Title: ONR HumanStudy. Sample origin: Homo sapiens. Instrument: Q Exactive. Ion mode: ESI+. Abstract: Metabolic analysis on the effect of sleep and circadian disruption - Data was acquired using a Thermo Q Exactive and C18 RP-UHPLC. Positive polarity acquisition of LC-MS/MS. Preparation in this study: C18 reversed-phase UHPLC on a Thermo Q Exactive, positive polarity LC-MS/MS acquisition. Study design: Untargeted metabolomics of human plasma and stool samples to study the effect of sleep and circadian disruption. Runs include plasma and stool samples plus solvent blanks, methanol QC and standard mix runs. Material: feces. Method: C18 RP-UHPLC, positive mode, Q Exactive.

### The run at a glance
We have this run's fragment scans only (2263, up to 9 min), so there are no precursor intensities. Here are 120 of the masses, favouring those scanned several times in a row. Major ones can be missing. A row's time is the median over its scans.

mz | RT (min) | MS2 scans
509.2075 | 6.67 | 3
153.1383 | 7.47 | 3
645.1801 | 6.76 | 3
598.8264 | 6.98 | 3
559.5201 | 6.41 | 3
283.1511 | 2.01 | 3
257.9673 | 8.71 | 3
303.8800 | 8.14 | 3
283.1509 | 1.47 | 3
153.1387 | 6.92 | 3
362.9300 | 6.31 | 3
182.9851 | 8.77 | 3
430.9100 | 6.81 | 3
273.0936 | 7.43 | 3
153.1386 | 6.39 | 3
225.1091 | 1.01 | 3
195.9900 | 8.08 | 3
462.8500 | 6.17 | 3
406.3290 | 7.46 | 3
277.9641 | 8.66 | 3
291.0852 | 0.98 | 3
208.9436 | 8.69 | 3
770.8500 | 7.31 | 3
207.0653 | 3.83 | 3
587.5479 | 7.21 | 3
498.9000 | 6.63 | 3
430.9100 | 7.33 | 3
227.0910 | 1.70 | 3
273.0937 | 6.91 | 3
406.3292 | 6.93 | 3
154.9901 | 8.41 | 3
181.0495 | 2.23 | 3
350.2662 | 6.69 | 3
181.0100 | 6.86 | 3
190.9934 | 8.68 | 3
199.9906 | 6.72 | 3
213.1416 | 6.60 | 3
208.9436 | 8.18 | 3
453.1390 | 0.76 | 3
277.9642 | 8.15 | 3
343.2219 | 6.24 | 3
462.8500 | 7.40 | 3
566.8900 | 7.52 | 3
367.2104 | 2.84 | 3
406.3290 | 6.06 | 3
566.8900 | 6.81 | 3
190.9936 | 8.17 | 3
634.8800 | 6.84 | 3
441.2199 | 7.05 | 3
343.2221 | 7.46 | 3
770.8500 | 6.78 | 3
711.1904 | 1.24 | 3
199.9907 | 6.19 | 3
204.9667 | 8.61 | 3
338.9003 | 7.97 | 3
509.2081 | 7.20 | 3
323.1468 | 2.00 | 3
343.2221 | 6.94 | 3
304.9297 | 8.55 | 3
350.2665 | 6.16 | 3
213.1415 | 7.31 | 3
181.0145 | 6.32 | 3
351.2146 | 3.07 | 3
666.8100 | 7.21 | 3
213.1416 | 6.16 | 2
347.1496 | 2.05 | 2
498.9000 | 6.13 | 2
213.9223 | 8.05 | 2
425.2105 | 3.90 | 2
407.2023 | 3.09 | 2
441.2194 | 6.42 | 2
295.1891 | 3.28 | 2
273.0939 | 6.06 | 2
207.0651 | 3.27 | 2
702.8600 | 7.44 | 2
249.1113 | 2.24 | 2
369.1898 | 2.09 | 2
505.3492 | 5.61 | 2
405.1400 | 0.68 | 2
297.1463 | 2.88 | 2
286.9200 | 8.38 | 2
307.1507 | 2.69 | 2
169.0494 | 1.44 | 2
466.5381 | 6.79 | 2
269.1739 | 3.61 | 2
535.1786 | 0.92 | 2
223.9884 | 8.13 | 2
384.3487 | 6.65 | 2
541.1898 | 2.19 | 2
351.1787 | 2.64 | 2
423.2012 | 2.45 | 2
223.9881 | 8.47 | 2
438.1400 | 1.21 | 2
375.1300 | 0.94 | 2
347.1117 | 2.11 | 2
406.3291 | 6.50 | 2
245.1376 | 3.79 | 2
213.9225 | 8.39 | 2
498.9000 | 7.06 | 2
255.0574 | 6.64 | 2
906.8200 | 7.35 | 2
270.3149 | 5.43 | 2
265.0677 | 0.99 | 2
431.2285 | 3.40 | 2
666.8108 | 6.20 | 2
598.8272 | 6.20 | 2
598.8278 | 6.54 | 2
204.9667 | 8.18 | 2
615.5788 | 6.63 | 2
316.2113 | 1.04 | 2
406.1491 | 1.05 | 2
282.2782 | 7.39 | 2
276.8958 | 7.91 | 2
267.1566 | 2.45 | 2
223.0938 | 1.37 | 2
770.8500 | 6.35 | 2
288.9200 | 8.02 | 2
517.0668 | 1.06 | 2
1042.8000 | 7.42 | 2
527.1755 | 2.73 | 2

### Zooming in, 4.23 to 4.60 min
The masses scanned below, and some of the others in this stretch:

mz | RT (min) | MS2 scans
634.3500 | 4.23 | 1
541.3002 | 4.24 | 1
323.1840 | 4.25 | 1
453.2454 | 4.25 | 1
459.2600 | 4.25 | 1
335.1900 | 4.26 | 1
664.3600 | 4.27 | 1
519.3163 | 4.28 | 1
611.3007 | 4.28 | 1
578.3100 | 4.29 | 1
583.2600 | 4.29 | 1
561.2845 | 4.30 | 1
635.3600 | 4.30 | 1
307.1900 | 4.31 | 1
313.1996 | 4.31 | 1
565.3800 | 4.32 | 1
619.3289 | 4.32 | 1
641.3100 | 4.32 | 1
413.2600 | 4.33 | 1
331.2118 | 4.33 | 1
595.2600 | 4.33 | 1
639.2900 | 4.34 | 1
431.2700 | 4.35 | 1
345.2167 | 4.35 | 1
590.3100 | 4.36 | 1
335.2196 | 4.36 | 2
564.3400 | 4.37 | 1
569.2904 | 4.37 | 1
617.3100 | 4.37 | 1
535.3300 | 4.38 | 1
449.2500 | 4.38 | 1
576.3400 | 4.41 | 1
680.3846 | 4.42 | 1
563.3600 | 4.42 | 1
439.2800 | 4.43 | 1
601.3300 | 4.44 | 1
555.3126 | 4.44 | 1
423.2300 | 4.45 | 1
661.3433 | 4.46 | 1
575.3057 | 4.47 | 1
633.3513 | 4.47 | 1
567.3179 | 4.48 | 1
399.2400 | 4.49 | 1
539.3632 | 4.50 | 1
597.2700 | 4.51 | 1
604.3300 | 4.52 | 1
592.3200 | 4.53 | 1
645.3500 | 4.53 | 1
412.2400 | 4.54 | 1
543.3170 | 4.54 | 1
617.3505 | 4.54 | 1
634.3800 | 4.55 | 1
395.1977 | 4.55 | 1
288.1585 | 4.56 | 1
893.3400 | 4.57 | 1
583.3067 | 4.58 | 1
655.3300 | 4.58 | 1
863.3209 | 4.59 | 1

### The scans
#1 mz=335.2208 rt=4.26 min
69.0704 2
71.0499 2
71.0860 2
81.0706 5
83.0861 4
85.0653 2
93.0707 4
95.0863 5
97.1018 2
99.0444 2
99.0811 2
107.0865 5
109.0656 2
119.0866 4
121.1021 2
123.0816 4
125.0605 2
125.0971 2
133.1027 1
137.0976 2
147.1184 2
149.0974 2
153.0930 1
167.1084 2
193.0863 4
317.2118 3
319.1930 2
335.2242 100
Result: Neutral losses: H2O to 317.2118. Small ions: 125.0971 C8H13O+, 125.0605 C7H9O2+, 121.1021 C9H13+, 109.0656 C7H9O+, 99.0811 C6H11O+, 99.0444 C5H7O2+, 97.1018 C7H13+, 95.0863 C7H11+, 93.0707 C7H9+, 85.0653 C5H9O+, 83.0861 C6H11+, 81.0706 C6H9+, 71.0860 C5H11+, 71.0499 C4H7O+, 69.0704 C5H9+.

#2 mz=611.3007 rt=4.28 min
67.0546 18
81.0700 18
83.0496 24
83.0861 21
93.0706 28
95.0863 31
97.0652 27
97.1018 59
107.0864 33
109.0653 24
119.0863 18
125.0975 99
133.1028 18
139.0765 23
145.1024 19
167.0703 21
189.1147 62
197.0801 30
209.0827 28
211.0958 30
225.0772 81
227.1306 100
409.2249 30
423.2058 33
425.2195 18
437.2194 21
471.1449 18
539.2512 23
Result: Tentative composition C29H48NaO12+. Another ion of the same compound would help confirm this.

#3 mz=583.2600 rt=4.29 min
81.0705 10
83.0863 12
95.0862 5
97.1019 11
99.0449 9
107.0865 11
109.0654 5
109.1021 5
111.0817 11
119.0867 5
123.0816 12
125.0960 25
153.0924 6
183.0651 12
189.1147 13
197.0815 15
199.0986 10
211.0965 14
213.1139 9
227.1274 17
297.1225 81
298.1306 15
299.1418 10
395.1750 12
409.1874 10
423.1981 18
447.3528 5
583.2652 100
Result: Small ions: 109.1021 C8H13+, 109.0654 C7H9O+, 99.0449 C5H7O2+, 97.1019 C7H13+, 95.0862 C7H11+, 83.0863 C6H11+, 81.0705 C6H9+.

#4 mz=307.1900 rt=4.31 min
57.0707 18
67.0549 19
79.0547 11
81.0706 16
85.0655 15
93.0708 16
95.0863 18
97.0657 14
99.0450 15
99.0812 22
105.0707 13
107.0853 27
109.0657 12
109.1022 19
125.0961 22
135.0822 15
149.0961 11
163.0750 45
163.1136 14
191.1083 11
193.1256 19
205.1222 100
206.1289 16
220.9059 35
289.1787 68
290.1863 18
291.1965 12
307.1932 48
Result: Ion formula C18H27O4+; adduct and structure open. Confidence 1.00.
Peaks: 307.1932 C18H27O4+ (precursor); 290.1863 C18H26O3+•; 289.1787 C18H25O3+ (loss of H2O); 206.1289 C13H18O2+•; 205.1222 C13H17O2+ (loss of C5H10O2); 163.0750 C10H11O2+ (loss of C8H16O2); 149.0961 C10H13O+ (loss of C8H14O3); 125.0961 C8H13O+ (loss of C10H14O3); 109.1022 C8H13+ (loss of C10H14O4); 109.0657 C7H9O+ (loss of C11H18O3); 107.0853 C8H11+; 105.0707 C8H9+; 99.0812 C6H11O+; 99.0450 C5H7O2+; 97.0657 C6H9O+; 95.0863 C7H11+; 93.0708 C7H9+; 85.0655 C5H9O+; 81.0706 C6H9+; 79.0547 C6H7+; 67.0549 C5H7+; 57.0707 C4H9+

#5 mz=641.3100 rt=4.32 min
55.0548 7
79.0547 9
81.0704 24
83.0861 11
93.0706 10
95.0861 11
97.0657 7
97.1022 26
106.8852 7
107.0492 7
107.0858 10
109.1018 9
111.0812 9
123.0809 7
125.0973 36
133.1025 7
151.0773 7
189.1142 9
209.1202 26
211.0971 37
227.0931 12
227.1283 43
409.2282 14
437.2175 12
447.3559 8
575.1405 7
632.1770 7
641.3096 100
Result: Tentative composition C30H50NaO13+. Another ion of the same compound would help confirm this. Confidence 0.50.
Peaks: 641.3096 C30H50NaO13+ (precursor); 437.2175 C23H33O8+; 227.1283 C12H19O4+; 211.0971 C11H15O4+; 123.0809 C8H11O+; 111.0812 C7H11O+; 109.1018 C8H13+; 107.0858 C8H11+; 107.0492 C7H7O+; 97.0657 C6H9O+; 95.0861 C7H11+; 93.0706 C7H9+; 83.0861 C6H11+; 81.0704 C6H9+; 79.0547 C6H7+; 55.0548 C4H7+

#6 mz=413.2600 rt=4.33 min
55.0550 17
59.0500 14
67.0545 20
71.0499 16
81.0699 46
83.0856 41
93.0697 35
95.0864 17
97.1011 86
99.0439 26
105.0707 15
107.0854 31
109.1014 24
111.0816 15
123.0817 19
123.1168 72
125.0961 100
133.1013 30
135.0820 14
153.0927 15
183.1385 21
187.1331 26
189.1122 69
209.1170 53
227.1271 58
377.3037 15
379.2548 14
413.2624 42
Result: Small ions: 133.1013 C10H13+, 123.1168 C9H15+, 109.1014 C8H13+, 107.0854 C8H11+, 105.0707 C8H9+, 97.1011 C7H13+, 95.0864 C7H11+, 93.0697 C7H9+, 83.0856 C6H11+, 81.0699 C6H9+, 71.0499 C4H7O+, 67.0545 C5H7+, 59.0500 C3H7O+, 55.0550 C4H7+.

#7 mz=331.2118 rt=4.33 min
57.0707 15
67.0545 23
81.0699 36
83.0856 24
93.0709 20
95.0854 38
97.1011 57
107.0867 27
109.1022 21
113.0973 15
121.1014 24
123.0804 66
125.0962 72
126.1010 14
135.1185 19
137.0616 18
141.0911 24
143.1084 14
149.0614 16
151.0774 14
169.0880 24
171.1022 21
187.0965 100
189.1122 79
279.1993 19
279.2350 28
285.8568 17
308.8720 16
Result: Ion C17H31O6+, likely [M+H]+ of C17H30O6; structure open. This scan alone may not settle the call. Confidence 0.75.
Peaks: 189.1122 C9H17O4+ (loss of C8H14O2); 187.0965 C9H15O4+ (loss of C8H16O2); 171.1022 C9H15O3+ (loss of C8H16O3); 141.0911 C8H13O2+ (loss of C9H18O4); 125.0962 C8H13O+; 123.0804 C8H11O+; 121.1014 C9H13+; 97.1011 C7H13+; 95.0854 C7H11+; 83.0856 C6H11+; 81.0699 C6H9+; 67.0545 C5H7+; 57.0707 C4H9+

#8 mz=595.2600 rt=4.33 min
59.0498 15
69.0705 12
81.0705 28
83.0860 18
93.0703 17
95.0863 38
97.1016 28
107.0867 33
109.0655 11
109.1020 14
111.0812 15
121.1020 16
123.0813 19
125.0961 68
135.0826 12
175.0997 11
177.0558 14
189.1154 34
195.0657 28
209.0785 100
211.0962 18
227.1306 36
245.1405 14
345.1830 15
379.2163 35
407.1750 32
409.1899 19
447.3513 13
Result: Small ions: 123.0813 C8H11O+, 121.1020 C9H13+, 111.0812 C7H11O+, 109.1020 C8H13+, 109.0655 C7H9O+, 97.1016 C7H13+, 95.0863 C7H11+, 93.0703 C7H9+, 83.0860 C6H11+, 81.0705 C6H9+, 69.0705 C5H9+, 59.0498 C3H7O+.

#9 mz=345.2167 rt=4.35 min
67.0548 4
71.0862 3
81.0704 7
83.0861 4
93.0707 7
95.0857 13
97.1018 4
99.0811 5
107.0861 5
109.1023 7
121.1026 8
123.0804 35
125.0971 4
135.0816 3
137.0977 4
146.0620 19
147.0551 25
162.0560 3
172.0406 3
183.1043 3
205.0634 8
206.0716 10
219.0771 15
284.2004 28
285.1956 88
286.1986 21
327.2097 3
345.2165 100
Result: Ion C20H29N2O3+, likely [M+H]+ of C20H28N2O3; structure open. Confidence 0.79.
Peaks: 345.2165 C20H29N2O3+ (precursor); 285.1956 C18H25N2O+ (loss of C2H4O2); 284.2004 C19H26NO+ (loss of CH3NO2); 219.0771 C11H11N2O3+ (loss of C9H18); 147.0551 C8H7N2O+ (loss of C12H22O2); 123.0804 C8H11O+; 107.0861 C8H11+; 99.0811 C6H11O+; 97.1018 C7H13+; 95.0857 C7H11+; 93.0707 C7H9+; 83.0861 C6H11+; 81.0704 C6H9+; 67.0548 C5H7+

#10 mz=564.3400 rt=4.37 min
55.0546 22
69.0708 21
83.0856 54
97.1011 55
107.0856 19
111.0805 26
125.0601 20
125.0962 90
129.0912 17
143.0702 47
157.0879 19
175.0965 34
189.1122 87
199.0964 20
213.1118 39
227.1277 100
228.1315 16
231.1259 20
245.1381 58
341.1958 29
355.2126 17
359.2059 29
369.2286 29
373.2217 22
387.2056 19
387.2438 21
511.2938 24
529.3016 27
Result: Ion formula C27H50NO11+; adduct and structure open. Confidence 1.00.
Peaks: 529.3016 C27H45O10+ (loss of H2O + NH3); 373.2217 C19H33O7+ (loss of C8H17NO4); 369.2286 C20H33O6+ (loss of C7H17NO5); 359.2059 C18H31O7+; 355.2126 C19H31O6+; 341.1958 C18H29O6+; 245.1381 C12H21O5+; 231.1259 C14H17NO2+•; 227.1277 C12H19O4+; 213.1118 C11H17O4+; 199.0964 C10H15O4+; 189.1122 C9H17O4+; 175.0965 C8H15O4+; 157.0879 C11H11N+•; 143.0702 C7H11O3+; 129.0912 C7H13O2+; 125.0962 C8H13O+; 125.0601 C7H9O2+; 111.0805 C7H11O+; 107.0856 C8H11+; 97.1011 C7H13+; 83.0856 C6H11+; 69.0708 C5H9+; 55.0546 C4H7+

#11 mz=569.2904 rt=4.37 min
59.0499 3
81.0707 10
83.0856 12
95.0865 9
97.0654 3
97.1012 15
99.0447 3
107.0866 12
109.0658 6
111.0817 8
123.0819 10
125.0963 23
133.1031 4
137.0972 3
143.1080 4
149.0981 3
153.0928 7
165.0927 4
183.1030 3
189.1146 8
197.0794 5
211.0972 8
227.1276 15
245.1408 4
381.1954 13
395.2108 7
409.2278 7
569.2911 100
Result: Tentative composition C27H46NaO11+.
Peaks: 569.2911 C27H46NaO11+ (precursor); 227.1276 C12H19O4+; 211.0972 C11H15O4+; 125.0963 C8H13O+; 109.0658 C7H9O+; 99.0447 C5H7O2+; 97.1012 C7H13+; 97.0654 C6H9O+; 95.0865 C7H11+; 83.0856 C6H11+; 81.0707 C6H9+; 59.0499 C3H7O+

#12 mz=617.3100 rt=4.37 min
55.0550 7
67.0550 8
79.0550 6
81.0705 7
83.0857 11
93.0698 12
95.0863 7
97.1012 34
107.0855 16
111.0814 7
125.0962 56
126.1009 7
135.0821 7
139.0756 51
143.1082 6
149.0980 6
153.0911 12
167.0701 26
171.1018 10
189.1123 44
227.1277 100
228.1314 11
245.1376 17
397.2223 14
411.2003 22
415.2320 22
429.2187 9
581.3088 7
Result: Formula candidates: C37H45O8+, score 0.25. Small ions: 171.1018 C9H15O3+, 107.0855 C8H11+, 97.1012 C7H13+, 95.0863 C7H11+, 93.0698 C7H9+, 83.0857 C6H11+, 81.0705 C6H9+, 79.0550 C6H7+, 67.0550 C5H7+, 55.0550 C4H7+.

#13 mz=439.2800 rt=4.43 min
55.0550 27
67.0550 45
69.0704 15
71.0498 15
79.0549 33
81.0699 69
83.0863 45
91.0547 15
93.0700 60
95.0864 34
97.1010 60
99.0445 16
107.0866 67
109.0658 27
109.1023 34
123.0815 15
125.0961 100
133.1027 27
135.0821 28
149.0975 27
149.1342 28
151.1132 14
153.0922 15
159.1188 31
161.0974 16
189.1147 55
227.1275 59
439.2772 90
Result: Small ions: 109.0658 C7H9O+, 99.0445 C5H7O2+, 97.1010 C7H13+, 95.0864 C7H11+, 93.0700 C7H9+, 91.0547 C7H7+, 83.0863 C6H11+, 81.0699 C6H9+, 79.0549 C6H7+, 71.0498 C4H7O+, 69.0704 C5H9+, 67.0550 C5H7+, 55.0550 C4H7+.

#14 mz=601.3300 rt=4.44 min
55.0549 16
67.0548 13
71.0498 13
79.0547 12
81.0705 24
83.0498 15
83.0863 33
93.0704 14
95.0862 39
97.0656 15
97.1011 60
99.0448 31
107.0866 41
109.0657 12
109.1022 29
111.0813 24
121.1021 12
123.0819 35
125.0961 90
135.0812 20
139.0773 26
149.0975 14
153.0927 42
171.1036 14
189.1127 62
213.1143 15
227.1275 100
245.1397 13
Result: Small ions: 135.0812 C9H11O+, 121.1021 C9H13+, 111.0813 C7H11O+, 109.0657 C7H9O+, 99.0448 C5H7O2+, 97.1011 C7H13+, 97.0656 C6H9O+, 95.0862 C7H11+, 93.0704 C7H9+, 83.0863 C6H11+, 83.0498 C5H7O+, 81.0705 C6H9+, 79.0547 C6H7+, 71.0498 C4H7O+, 67.0548 C5H7+, 55.0549 C4H7+.

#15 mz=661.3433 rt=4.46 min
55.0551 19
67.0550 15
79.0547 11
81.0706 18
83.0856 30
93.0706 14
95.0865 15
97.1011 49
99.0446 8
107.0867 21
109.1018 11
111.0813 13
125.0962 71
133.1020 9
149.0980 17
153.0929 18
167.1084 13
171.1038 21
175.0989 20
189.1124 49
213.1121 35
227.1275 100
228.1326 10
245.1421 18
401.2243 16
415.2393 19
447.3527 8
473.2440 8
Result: Tentative composition C32H53O14+. Confidence 0.63.
Peaks: 227.1275 C12H19O4+; 213.1121 C11H17O4+; 189.1124 C9H17O4+; 133.1020 C10H13+; 125.0962 C8H13O+; 111.0813 C7H11O+; 109.1018 C8H13+; 99.0446 C5H7O2+; 97.1011 C7H13+; 95.0865 C7H11+; 93.0706 C7H9+; 83.0856 C6H11+; 81.0706 C6H9+; 79.0547 C6H7+; 67.0550 C5H7+; 55.0551 C4H7+

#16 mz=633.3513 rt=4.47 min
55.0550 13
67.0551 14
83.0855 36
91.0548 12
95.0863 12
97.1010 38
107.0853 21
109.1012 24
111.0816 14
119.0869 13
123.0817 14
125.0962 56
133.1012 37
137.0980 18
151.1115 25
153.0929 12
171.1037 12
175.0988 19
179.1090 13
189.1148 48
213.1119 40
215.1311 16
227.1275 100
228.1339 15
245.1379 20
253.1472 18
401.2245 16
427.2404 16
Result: Small ions: 133.1012 C10H13+, 109.1012 C8H13+, 107.0853 C8H11+, 97.1010 C7H13+, 95.0863 C7H11+, 91.0548 C7H7+, 83.0855 C6H11+, 67.0551 C5H7+, 55.0550 C4H7+.

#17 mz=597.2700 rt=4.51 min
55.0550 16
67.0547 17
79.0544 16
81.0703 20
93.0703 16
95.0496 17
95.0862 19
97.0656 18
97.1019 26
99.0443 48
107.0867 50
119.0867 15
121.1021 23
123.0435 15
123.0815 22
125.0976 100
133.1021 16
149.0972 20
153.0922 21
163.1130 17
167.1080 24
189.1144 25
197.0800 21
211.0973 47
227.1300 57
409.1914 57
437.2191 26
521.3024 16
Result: Small ions: 133.1021 C10H13+, 121.1021 C9H13+, 99.0443 C5H7O2+, 97.1019 C7H13+, 97.0656 C6H9O+, 95.0862 C7H11+, 95.0496 C6H7O+, 93.0703 C7H9+, 81.0703 C6H9+, 79.0544 C6H7+, 67.0547 C5H7+, 55.0550 C4H7+.

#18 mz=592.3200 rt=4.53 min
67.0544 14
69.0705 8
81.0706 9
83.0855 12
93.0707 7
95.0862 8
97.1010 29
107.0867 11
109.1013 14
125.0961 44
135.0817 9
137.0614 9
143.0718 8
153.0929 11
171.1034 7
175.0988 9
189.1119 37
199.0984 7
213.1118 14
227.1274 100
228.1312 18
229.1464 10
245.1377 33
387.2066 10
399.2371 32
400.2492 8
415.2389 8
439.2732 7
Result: Small ions: 109.1013 C8H13+, 97.1010 C7H13+, 95.0862 C7H11+, 93.0707 C7H9+, 83.0855 C6H11+, 81.0706 C6H9+, 69.0705 C5H9+, 67.0544 C5H7+.

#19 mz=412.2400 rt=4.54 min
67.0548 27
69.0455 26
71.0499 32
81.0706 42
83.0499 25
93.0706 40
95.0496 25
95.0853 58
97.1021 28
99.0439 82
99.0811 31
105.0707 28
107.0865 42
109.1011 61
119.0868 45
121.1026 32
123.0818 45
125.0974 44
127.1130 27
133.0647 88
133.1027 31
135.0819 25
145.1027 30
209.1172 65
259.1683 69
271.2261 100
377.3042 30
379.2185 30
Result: Small ions: 109.1011 C8H13+, 107.0865 C8H11+, 105.0707 C8H9+, 99.0811 C6H11O+, 97.1021 C7H13+, 95.0853 C7H11+, 95.0496 C6H7O+, 93.0706 C7H9+, 83.0499 C5H7O+, 81.0706 C6H9+, 71.0499 C4H7O+, 69.0455 C3H5N2+, 67.0548 C5H7+.

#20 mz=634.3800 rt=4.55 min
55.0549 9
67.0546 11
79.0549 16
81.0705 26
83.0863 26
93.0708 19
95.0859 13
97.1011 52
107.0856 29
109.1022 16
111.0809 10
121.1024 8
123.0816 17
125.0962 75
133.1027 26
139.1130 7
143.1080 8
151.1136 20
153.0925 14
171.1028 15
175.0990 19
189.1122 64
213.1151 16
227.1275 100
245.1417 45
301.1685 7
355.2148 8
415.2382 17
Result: Ion formula C31H56NO12+; adduct and structure open. Confidence 0.93.
Peaks: 245.1417 C15H19NO2+•; 227.1275 C12H19O4+; 213.1151 C14H15NO+•; 189.1122 C9H17O4+; 175.0990 C11H13NO+•; 125.0962 C8H13O+; 111.0809 C7H11O+; 107.0856 C8H11+; 97.1011 C7H13+; 95.0859 C7H11+; 93.0708 C7H9+; 83.0863 C6H11+; 81.0705 C6H9+; 79.0549 C6H7+; 67.0546 C5H7+; 55.0549 C4H7+

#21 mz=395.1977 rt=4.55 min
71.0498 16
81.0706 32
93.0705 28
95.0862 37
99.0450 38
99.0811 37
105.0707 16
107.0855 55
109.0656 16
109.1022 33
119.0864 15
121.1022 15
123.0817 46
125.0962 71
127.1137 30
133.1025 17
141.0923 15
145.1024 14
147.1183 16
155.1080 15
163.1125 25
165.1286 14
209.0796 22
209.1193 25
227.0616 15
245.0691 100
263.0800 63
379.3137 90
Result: Small ions: 163.1125 C11H15O+, 119.0864 C9H11+, 109.0656 C7H9O+, 107.0855 C8H11+, 105.0707 C8H9+, 99.0811 C6H11O+, 99.0450 C5H7O2+, 95.0862 C7H11+, 93.0705 C7H9+, 81.0706 C6H9+, 71.0498 C4H7O+.

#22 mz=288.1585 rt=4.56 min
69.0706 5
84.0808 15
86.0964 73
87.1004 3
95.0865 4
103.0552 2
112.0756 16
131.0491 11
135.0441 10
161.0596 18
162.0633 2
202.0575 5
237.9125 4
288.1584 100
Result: Tentatively Piperanine, O=C(C=CCCc1ccc2c(c1)OCO2)N1CCCCC1 or a related isomer (C17H21NO3, [M+H]+). Confidence 0.62. Class: Benzodioxoles.
Peaks: 288.1584 C17H22NO3+ (precursor); 161.0596 C10H9O2+ (loss of C7H13NO); 135.0441 C8H7O2+ (loss of C9H15NO); 131.0491 C9H7O+ (loss of C8H15NO2); 112.0756 C6H10NO+ (loss of C11H12O2); 86.0964 C5H12N+; 84.0808 C5H10N+; 69.0706 C5H9+

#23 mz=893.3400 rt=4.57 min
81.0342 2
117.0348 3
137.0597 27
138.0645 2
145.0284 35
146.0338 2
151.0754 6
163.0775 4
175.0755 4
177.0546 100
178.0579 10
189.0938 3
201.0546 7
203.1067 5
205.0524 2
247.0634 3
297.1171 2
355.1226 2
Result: Ion formula C50H53O15+; adduct and structure open. Confidence 0.94.
Peaks: 203.1067 C13H15O2+; 201.0546 C12H9O3+; 177.0546 C10H9O3+; 175.0755 C11H11O2+; 151.0754 C9H11O2+; 145.0284 C9H5O2+; 137.0597 C8H9O2+

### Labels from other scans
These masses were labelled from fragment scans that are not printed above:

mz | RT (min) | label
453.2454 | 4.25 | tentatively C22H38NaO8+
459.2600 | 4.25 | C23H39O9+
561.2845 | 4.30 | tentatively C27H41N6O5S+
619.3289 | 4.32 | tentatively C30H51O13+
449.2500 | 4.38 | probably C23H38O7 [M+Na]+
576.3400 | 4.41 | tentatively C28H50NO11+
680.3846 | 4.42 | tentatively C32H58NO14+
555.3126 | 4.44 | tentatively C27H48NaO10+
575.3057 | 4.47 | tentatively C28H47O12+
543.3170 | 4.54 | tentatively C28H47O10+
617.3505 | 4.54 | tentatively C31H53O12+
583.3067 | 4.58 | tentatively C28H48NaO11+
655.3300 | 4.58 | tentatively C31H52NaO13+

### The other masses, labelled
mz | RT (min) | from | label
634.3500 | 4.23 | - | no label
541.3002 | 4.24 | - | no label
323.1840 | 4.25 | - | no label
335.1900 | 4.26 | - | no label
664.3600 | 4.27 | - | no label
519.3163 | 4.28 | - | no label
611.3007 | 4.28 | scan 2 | tentatively C29H48NaO12+
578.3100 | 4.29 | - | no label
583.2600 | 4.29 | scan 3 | no label
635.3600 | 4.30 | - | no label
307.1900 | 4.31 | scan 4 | C18H27O4+
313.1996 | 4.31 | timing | probably [M+H-H2O]+ of the molecule that gives 331.2118 (C17H30O6)
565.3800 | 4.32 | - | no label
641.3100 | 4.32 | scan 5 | tentatively C30H50NaO13+
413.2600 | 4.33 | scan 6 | no label
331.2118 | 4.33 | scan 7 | probably C17H30O6 [M+H]+
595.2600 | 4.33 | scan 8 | no label
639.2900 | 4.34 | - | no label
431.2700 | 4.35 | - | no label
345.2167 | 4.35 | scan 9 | probably C20H28N2O3 [M+H]+
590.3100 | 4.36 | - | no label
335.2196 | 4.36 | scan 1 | no label
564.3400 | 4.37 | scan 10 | C27H50NO11+
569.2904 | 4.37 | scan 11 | tentatively C27H46NaO11+
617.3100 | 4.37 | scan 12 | no label
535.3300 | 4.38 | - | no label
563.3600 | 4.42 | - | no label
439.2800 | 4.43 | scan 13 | no label
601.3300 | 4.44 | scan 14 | no label
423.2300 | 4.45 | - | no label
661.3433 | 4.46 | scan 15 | tentatively C32H53O14+
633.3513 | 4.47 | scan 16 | no label
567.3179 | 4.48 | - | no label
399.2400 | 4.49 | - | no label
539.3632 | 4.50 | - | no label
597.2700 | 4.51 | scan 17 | no label
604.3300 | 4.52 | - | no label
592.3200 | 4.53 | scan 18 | no label
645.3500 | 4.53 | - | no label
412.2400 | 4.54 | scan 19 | no label
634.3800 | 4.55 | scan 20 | C31H56NO12+
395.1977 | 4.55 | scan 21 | no label
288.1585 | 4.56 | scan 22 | tentatively Piperanine or an isomer, C17H21NO3 [M+H]+
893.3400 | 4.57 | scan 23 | C50H53O15+
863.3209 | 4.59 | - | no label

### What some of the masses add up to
- At 4.33 min, 2 masses probably come from one molecule, C17H30O6: 331.2118 [M+H]+ and 313.1996 [M+H-H2O]+.